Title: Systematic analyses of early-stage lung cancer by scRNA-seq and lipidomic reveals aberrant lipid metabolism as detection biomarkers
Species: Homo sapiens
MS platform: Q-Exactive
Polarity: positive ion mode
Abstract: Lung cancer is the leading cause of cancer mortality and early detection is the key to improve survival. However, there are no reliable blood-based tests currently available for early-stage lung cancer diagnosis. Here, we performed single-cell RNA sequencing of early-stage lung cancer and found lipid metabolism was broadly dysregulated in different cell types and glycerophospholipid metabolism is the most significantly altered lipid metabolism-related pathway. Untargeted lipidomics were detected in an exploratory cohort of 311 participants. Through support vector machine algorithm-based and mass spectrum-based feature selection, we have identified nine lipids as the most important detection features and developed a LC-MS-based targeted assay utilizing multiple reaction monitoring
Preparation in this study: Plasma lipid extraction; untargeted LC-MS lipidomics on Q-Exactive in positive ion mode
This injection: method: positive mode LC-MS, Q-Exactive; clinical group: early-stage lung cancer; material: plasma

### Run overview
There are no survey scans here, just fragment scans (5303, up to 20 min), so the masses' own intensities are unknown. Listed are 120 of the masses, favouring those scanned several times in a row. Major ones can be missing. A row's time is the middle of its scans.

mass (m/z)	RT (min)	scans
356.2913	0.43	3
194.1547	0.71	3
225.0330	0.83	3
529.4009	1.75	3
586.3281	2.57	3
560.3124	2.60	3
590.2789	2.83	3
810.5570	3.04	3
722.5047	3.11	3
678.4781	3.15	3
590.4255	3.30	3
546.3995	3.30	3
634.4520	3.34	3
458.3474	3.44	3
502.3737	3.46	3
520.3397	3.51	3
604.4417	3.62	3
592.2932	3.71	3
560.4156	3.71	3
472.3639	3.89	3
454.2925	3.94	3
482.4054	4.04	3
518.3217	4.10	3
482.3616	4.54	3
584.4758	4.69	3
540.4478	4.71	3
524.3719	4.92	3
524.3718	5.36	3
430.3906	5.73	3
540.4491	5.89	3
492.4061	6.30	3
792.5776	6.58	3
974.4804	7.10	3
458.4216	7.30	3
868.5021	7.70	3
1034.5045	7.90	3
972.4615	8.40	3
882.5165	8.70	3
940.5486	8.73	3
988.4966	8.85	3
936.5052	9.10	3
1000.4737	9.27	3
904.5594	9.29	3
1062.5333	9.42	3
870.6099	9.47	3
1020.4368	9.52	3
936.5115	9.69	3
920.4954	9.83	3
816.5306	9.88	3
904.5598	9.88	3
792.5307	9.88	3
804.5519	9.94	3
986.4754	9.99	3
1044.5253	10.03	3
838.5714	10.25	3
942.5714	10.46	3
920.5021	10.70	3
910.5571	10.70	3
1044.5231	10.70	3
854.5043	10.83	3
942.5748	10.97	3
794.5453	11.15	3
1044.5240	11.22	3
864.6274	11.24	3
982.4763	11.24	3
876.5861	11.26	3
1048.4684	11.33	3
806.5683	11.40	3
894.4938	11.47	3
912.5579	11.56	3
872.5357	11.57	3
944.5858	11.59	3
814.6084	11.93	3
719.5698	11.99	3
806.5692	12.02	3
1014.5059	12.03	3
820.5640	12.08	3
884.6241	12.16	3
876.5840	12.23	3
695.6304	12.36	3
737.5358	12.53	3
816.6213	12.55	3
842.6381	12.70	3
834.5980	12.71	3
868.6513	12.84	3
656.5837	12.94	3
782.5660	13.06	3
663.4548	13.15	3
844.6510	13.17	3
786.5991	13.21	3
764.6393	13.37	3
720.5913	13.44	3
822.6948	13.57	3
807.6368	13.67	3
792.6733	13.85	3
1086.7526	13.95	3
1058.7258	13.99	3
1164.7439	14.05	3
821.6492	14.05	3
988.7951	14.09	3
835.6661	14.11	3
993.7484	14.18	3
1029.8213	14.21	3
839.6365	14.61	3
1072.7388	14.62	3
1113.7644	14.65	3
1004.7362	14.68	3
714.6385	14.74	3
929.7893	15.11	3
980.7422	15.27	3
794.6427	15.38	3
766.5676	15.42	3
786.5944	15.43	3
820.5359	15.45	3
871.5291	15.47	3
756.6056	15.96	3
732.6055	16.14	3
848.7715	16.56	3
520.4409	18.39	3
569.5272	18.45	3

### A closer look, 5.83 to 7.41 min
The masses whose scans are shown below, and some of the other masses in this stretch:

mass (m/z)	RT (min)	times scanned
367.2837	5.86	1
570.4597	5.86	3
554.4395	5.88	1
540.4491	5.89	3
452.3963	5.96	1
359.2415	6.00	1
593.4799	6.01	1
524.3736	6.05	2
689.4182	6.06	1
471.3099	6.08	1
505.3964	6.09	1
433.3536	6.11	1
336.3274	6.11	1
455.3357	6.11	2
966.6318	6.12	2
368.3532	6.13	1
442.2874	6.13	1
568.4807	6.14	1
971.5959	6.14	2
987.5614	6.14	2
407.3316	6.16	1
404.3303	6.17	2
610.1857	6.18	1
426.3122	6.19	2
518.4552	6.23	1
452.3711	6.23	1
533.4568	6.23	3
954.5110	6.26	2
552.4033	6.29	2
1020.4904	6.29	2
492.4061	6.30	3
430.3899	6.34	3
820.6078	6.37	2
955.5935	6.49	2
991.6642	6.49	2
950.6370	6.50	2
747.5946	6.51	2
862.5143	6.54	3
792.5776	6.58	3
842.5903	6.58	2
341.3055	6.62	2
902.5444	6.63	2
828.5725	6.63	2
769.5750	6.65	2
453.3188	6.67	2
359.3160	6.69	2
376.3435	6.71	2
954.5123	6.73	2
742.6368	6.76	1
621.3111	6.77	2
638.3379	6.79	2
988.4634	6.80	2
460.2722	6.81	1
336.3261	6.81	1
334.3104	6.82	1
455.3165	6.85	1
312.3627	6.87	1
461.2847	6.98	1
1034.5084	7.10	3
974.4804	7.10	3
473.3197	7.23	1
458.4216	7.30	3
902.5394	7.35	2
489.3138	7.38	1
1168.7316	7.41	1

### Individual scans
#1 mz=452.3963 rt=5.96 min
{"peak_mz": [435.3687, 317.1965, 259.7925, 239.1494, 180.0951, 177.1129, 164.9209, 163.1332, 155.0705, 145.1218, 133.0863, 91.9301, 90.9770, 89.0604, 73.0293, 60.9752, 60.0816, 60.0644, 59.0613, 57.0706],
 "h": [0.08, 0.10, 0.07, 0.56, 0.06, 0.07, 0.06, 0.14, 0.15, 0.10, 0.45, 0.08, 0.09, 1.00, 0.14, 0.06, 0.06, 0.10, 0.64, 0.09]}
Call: [M+NH4]+ of C24H50O6; a weak lead is CCCCCCCCCCCCCCOCCOCCOCCOCCOCCO or something close to it. Class: Organooxygen compounds.
Peaks:
57.0706 C4H9+
73.0293 C3H5O2+
155.0705 C8H11O3+
163.1332 C8H19O3+
239.1494 C10H23O6+
435.3687 C24H51O6+

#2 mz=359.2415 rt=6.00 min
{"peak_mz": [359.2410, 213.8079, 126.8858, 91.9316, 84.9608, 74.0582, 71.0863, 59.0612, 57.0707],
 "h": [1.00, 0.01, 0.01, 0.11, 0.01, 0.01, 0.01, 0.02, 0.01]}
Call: Ion formula C17H36NaO6+; adduct and structure open. Another ion of the same compound would help confirm this.

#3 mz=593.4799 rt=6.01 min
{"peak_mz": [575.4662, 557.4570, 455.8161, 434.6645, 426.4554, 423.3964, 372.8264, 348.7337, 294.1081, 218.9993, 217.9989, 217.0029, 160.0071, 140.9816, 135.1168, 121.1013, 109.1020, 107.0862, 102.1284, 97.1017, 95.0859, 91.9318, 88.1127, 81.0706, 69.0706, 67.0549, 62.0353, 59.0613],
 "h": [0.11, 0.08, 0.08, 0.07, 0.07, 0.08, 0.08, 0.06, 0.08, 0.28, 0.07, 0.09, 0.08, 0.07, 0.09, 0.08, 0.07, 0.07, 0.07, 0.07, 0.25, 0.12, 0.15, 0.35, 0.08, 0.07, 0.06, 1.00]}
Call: Best ion formula, uncertain: C36H65O6+. Another ion of the same compound would help confirm this. Much of the strong signal is not assigned to this ion.

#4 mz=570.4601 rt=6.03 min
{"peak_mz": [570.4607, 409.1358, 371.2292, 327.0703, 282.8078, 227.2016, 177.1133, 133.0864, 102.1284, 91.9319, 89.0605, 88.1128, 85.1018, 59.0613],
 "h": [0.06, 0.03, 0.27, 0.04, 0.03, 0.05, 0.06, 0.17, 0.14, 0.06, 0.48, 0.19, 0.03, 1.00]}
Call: Fragments with one fitting formula: 102.1284 C6H16N+, 89.0605 C4H9O2+, 88.1128 C5H14N+, 59.0613 C2H7N2+.

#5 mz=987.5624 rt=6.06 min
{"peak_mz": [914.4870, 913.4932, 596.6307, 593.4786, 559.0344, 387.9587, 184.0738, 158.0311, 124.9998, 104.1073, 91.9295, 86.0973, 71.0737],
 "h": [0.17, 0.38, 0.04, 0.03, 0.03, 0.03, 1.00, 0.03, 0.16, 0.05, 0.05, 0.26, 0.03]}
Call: Fragments with one fitting formula: 104.1073 C5H14NO+, 86.0973 C5H12N+.

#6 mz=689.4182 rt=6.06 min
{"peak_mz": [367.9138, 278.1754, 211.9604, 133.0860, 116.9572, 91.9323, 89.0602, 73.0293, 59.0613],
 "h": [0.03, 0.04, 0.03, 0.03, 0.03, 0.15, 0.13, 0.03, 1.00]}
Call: Fragments with one fitting formula: 89.0602 C4H9O2+, 59.0613 C2H7N2+.

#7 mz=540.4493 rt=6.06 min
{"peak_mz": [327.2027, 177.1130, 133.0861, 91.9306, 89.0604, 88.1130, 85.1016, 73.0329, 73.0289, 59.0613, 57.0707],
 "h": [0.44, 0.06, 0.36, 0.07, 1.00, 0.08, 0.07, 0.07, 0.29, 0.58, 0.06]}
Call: Best ion formula, uncertain: C28H62NO8+.
Peaks:
57.0707 C4H9+
73.0289 C3H5O2+
85.1016 C6H13+
327.2027 C14H31O8+
Chance of each structure for C28H58O8 [M+NH4]+:
CCCCCCCCCCCCCCOCCOCCOCCOCCOCCOCCOCCO 0.41
not listed 0.59

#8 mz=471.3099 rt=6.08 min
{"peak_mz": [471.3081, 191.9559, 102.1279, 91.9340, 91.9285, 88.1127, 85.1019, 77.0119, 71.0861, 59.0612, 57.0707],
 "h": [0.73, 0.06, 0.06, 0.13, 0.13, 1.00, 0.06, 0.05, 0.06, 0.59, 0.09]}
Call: Fragments with one fitting formula: 102.1279 C6H16N+, 88.1127 C5H14N+, 85.1019 C6H13+, 71.0861 C5H11+, 59.0612 C2H7N2+, 57.0707 C4H9+.

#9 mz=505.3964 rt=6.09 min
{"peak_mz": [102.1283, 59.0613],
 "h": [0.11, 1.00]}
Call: Fragments with one fitting formula: 102.1283 C6H16N+, 59.0613 C2H7N2+. Ranked ion formulas (unconfirmed): C30H53N2O4+ 0.12.

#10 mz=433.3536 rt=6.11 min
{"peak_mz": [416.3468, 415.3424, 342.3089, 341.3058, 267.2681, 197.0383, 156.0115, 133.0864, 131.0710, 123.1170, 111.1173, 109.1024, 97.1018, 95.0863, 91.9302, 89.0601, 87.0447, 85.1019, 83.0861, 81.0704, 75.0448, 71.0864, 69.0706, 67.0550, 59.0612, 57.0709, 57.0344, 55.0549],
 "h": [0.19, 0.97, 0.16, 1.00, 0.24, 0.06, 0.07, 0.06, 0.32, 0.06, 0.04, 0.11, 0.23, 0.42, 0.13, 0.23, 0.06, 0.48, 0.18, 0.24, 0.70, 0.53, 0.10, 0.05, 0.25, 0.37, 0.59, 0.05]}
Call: [M+H]+ of C24H48O6; a weak lead is 3-(2,3-Dihydroxypropoxy)-2-hydroxypropyl stearate, CCCCCCCCCCCCCCCCCC(=O)OCC(O)COCC(O)CO or something close to it.
Peaks:
55.0549 C4H7+
57.0344 C3H5O+
57.0709 C4H9+
67.0550 C5H7+
69.0706 C5H9+
71.0864 C5H11+
75.0448 C3H7O2+
81.0704 C6H9+
83.0861 C6H11+
85.1019 C6H13+
87.0447 C4H7O2+
95.0863 C7H11+
97.1018 C7H13+
109.1024 C8H13+
111.1173 C8H15+
123.1170 C9H15+
131.0710 C6H11O3+
267.2681 C18H35O+
341.3058 C21H41O3+
415.3424 C24H47O5+

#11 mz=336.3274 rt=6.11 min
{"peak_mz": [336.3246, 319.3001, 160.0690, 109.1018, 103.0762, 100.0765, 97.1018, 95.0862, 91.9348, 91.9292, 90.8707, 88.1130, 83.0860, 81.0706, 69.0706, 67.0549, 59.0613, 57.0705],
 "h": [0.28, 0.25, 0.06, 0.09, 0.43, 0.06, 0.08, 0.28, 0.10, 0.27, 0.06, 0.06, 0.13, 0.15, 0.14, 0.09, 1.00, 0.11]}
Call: Ion formula C22H42NO+; adduct and structure open. This scan alone may not settle the call. Much of the strong signal is not assigned to this ion.

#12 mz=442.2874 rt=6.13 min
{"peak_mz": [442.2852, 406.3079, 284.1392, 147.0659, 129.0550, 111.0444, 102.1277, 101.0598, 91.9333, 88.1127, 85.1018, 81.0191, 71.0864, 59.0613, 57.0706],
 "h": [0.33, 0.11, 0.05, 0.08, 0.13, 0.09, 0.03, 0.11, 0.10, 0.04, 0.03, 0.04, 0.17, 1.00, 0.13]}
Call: Fragments with one fitting formula: 71.0864 C5H11+, 59.0613 C2H7N2+, 57.0706 C4H9+.

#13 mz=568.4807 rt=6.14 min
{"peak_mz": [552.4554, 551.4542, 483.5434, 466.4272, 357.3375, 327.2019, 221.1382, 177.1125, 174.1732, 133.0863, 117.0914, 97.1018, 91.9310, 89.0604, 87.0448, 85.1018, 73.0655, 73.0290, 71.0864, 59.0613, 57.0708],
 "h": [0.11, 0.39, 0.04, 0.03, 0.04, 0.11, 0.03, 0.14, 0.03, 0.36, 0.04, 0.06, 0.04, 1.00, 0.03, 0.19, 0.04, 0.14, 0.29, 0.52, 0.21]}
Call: [M+NH4]+ of C30H62O8; a weak lead is CCCCCCCCCCCCCCCCOCCOCCOCCOCCOCCOCCOCCO or something close to it.
Peaks:
57.0708 C4H9+
71.0864 C5H11+
73.0290 C3H5O2+
73.0655 C4H9O+
85.1018 C6H13+
97.1018 C7H13+
117.0914 C6H13O2+
327.2019 C14H31O8+
551.4542 C30H63O8+

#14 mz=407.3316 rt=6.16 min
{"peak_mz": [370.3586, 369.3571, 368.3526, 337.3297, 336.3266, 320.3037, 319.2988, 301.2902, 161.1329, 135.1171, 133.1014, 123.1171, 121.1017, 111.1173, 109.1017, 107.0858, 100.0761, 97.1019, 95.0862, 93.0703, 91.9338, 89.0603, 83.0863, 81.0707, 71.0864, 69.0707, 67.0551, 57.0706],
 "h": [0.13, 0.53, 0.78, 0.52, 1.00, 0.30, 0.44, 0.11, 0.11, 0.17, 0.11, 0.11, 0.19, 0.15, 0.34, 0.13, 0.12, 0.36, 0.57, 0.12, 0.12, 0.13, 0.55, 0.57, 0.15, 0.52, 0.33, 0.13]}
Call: Fragments with one fitting formula: 161.1329 C12H17+, 135.1171 C10H15+, 133.1014 C10H13+, 123.1171 C9H15+, 121.1017 C9H13+, 111.1173 C8H15+, 109.1017 C8H13+, 107.0858 C8H11+, 97.1019 C7H13+, 95.0862 C7H11+, 93.0703 C7H9+, 89.0603 C4H9O2+, 83.0863 C6H11+, 81.0707 C6H9+, 71.0864 C5H11+, 69.0707 C5H9+, 67.0551 C5H7+, 57.0706 C4H9+.

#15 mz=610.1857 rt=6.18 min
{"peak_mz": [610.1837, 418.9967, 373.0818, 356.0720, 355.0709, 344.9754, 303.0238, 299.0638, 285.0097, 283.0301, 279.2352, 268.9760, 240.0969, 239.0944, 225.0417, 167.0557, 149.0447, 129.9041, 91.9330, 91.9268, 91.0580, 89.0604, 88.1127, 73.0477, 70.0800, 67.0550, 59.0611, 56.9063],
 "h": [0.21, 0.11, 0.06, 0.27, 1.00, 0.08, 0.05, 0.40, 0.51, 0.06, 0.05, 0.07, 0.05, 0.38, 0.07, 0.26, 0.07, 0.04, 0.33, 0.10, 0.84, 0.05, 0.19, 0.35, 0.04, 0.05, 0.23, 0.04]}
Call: Reads as siloxane background ion.

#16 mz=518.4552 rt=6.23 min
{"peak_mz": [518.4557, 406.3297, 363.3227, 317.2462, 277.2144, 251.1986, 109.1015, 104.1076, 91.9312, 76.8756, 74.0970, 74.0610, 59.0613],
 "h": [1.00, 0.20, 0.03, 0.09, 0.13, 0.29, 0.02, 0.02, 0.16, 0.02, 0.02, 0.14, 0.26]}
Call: Fragments with one fitting formula: 109.1015 C8H13+, 104.1076 C5H14NO+, 74.0970 C4H12N+, 74.0610 C3H8NO+, 59.0613 C2H7N2+.

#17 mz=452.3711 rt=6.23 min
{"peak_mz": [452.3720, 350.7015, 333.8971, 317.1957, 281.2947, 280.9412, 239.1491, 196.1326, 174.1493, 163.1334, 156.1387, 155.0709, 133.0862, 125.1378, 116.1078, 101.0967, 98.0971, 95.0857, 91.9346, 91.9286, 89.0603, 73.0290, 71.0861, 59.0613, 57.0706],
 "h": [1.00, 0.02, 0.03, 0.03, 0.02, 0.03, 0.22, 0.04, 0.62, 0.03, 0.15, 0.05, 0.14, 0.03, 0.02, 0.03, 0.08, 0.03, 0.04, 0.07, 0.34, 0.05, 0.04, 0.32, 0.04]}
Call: C25H51NNaO4+; most likely C25H51NO4 as [M+Na]+. No structure assigned. Class: Fatty Acyls. Another ion of the same compound would help confirm this.
Peaks:
57.0706 C4H9+
71.0861 C5H11+
73.0290 C3H5O2+
95.0857 C7H11+
98.0971 C6H12N+
101.0967 C6H13O+
116.1078 C6H14NO+
155.0709 C8H11O3+
156.1387 C9H18NO+
163.1334 C8H19O3+
174.1493 C9H20NO2+
196.1326 C9H19NNaO2+
452.3720 C25H51NNaO4+ precursor

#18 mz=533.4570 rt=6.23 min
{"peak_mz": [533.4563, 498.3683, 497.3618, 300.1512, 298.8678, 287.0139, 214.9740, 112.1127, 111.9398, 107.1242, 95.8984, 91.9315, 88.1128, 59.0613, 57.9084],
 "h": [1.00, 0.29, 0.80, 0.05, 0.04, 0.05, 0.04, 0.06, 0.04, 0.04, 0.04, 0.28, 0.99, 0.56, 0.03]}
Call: Best ion formula, uncertain: C32H62NaO4+. Another ion of the same compound would help confirm this. Much of the strong signal is not assigned to this ion.

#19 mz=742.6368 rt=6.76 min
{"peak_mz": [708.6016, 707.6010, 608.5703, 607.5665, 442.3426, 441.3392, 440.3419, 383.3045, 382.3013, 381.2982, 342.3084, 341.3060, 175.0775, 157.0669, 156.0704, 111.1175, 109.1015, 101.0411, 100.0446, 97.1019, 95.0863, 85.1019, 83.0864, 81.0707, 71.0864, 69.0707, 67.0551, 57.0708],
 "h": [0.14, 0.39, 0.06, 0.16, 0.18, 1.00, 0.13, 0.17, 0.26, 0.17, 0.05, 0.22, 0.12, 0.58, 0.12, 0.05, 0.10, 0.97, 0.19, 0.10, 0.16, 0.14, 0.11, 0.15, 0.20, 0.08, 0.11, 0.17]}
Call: Lipid: DG 18:0_26:6 (C47H80O5, [M+NH4]+). Double-bond positions are not determined.
Peaks:
57.0708 C4H9+
67.0551 C5H7+
69.0707 C5H9+
71.0864 C5H11+
81.0707 C6H9+
83.0864 C6H11+
85.1019 C6H13+
95.0863 C7H11+
97.1019 C7H13+
109.1015 C8H13+
111.1175 C8H15+
175.0775 C11H11O2+
341.3060 C21H41O3+
440.3419 C25H46NO5+
441.3392 C29H45O3+
607.5665 C39H75O4+
707.6010 C47H79O4+

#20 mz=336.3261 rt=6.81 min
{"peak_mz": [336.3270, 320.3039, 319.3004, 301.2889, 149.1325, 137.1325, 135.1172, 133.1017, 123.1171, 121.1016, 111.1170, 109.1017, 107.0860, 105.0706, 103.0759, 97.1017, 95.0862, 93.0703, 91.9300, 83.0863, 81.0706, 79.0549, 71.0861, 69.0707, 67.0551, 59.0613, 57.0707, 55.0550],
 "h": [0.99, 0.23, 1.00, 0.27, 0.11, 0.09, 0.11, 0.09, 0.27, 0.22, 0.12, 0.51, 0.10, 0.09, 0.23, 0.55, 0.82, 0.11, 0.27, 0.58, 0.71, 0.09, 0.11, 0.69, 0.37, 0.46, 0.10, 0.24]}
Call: Ion formula C22H42NO+; adduct and structure open.
Peaks:
55.0550 C4H7+
57.0707 C4H9+
67.0551 C5H7+
69.0707 C5H9+
71.0861 C5H11+
79.0549 C6H7+
81.0706 C6H9+
83.0863 C6H11+
93.0703 C7H9+
95.0862 C7H11+
97.1017 C7H13+
105.0706 C8H9+
107.0860 C8H11+
109.1017 C8H13+
111.1170 C8H15+
121.1016 C9H13+
123.1171 C9H15+
133.1017 C10H13+
135.1172 C10H15+
137.1325 C10H17+
149.1325 C11H17+
301.2889 C22H37+
319.3004 C22H39O+
336.3270 C22H42NO+ precursor

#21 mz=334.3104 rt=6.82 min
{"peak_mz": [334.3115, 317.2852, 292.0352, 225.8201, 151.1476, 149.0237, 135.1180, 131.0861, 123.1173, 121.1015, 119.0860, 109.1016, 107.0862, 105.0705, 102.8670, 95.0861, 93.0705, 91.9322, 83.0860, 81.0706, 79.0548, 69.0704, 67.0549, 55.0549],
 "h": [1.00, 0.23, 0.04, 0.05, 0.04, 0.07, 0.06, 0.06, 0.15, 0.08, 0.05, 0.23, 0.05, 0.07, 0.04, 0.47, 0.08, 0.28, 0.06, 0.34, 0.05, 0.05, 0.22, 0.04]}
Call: Ion formula C22H40NO+; adduct and structure open.
Peaks:
55.0549 C4H7+
67.0549 C5H7+
69.0704 C5H9+
79.0548 C6H7+
81.0706 C6H9+
83.0860 C6H11+
93.0705 C7H9+
95.0861 C7H11+
105.0705 C8H9+
107.0862 C8H11+
109.1016 C8H13+
119.0860 C9H11+
121.1015 C9H13+
123.1173 C9H15+
131.0861 C10H11+
135.1180 C10H15+
317.2852 C22H37O+
334.3115 C22H40NO+ precursor

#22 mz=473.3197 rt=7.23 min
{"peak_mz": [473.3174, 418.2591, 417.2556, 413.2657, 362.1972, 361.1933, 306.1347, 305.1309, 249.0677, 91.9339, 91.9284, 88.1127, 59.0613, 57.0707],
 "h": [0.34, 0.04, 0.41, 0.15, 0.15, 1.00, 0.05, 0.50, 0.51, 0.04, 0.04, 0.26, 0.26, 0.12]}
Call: C29H46O3P+; most likely C29H45O3P as [M+H]+. No structure assigned. Class: Benzene and substituted derivatives.
Peaks:
57.0707 C4H9+
249.0677 C13H14O3P+
305.1309 C17H22O3P+
361.1933 C21H30O3P+
417.2556 C25H38O3P+
473.3174 C29H46O3P+ precursor
Chance of each structure for C29H45O3P [M+H]+:
CC(C)(C)c1ccc(OP(C)(=O)Oc2ccc(C(C)(C)C)cc2C(C)(C)C)c(C(C)(C)C)c1 0.25
bis(2,4-ditert-butylphenyl) methyl phosphite, COP(Oc1ccc(C(C)(C)C)cc1C(C)(C)C)Oc1ccc(C(C)(C)C)cc1C(C)(C)C 0.14
Cc1cc(C(C)(C)C)c(OP(O)Oc2ccc(C(C)(C)C)cc2C(C)(C)C)c(C(C)(C)C)c1 0.11
not listed 0.50

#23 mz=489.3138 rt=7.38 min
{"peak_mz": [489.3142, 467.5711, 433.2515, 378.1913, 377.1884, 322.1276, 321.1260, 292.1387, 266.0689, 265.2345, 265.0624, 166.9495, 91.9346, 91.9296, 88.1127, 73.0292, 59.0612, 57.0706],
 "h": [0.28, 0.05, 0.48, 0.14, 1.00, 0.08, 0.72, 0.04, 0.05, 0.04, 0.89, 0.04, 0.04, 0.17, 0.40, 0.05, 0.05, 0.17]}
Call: C29H46O4P+; most likely C29H45O4P as [M+H]+. No structure assigned. Class: Organic phosphoric acids and derivatives.
Peaks:
57.0706 C4H9+
265.0624 C13H14O4P+
321.1260 C17H22O4P+
377.1884 C21H30O4P+
433.2515 C25H38O4P+
489.3142 C29H46O4P+ precursor

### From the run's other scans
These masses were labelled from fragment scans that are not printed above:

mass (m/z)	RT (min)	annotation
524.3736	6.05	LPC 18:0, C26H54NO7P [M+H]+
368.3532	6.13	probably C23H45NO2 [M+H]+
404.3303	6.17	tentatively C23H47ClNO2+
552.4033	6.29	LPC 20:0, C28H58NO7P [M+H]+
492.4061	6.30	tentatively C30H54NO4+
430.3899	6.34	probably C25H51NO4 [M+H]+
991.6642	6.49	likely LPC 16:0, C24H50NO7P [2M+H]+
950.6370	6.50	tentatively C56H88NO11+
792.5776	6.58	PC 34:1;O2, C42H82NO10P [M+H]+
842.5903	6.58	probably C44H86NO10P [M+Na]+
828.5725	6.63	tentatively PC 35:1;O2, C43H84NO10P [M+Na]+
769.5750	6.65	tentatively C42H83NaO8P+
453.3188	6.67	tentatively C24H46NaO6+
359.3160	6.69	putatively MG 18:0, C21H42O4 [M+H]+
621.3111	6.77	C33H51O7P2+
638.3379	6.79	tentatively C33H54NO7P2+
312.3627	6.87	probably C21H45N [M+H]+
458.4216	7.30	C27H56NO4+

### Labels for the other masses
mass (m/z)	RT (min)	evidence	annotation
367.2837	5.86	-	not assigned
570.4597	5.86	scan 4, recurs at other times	not assigned (perhaps background, or a peak's tail)
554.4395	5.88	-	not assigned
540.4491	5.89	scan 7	tentatively C28H62NO8+
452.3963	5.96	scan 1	tentatively CCCCCCCCCCCCCCOCCOCCOCCOCCOCCO or an isomer, C24H50O6 [M+NH4]+, usually a lab contaminant
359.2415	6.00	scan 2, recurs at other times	probably C17H36NaO6+ (perhaps background, or a peak's tail)
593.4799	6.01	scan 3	tentatively C36H65O6+ (the spectrum may be mixed)
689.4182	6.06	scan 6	not assigned
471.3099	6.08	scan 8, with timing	probably [M+K]+ of the molecule that gives 433.3536 (C24H48O6), usually a lab contaminant
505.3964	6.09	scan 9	not assigned
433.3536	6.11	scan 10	tentatively 3-(2,3-Dihydroxypropoxy)-2-hydroxypropyl stearate or an isomer, C24H48O6 [M+H]+, usually a lab contaminant
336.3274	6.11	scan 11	probably C22H42NO+ (the spectrum may be mixed)
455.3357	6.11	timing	probably [M+Na]+ of the molecule that gives 433.3536 (C24H48O6), usually a lab contaminant
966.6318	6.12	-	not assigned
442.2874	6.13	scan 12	not assigned
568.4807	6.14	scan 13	tentatively CCCCCCCCCCCCCCCCOCCOCCOCCOCCOCCOCCOCCO or an isomer, C30H62O8 [M+NH4]+, usually a lab contaminant
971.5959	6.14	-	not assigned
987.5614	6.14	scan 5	not assigned
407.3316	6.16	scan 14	not assigned
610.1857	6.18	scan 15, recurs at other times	probably a siloxane background ion (perhaps background, or a peak's tail)
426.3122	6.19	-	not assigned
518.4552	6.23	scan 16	not assigned
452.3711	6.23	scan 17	probably C25H51NO4 [M+Na]+
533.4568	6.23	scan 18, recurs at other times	tentatively C32H62NaO4+ (the spectrum may be mixed) (perhaps background, or a peak's tail)
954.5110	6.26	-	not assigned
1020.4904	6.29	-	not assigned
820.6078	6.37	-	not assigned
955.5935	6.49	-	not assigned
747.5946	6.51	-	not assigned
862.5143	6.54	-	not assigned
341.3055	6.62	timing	probably [M+H-H2O]+ of the molecule that gives 359.3160 (putatively MG 18:0)
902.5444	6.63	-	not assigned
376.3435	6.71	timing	probably [M+NH4]+ of the molecule that gives 359.3160 (putatively MG 18:0)
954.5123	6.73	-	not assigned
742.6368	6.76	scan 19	DG 18:0_26:6, C47H80O5 [M+NH4]+
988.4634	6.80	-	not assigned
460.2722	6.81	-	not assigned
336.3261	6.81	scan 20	C22H42NO+
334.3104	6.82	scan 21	C22H40NO+
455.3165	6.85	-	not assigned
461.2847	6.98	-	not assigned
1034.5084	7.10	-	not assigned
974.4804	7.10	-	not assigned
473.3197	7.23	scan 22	probably C29H45O3P [M+H]+
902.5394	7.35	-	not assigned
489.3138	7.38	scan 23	probably C29H45O4P [M+H]+
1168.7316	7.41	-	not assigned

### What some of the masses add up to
- At 6.11 min, 3 masses probably come from one molecule, tentatively 3-(2,3-Dihydroxypropoxy)-2-hydroxypropyl stearate or an isomer (C24H48O6), usually a lab contaminant: 433.3536 [M+H]+, 455.3357 [M+Na]+ and 471.3099 [M+K]+.
- At 6.69 min, 3 masses probably come from one molecule, putatively MG 18:0 (C21H42O4): 359.3160 [M+H]+, 376.3435 [M+NH4]+ and 341.3055 [M+H-H2O]+.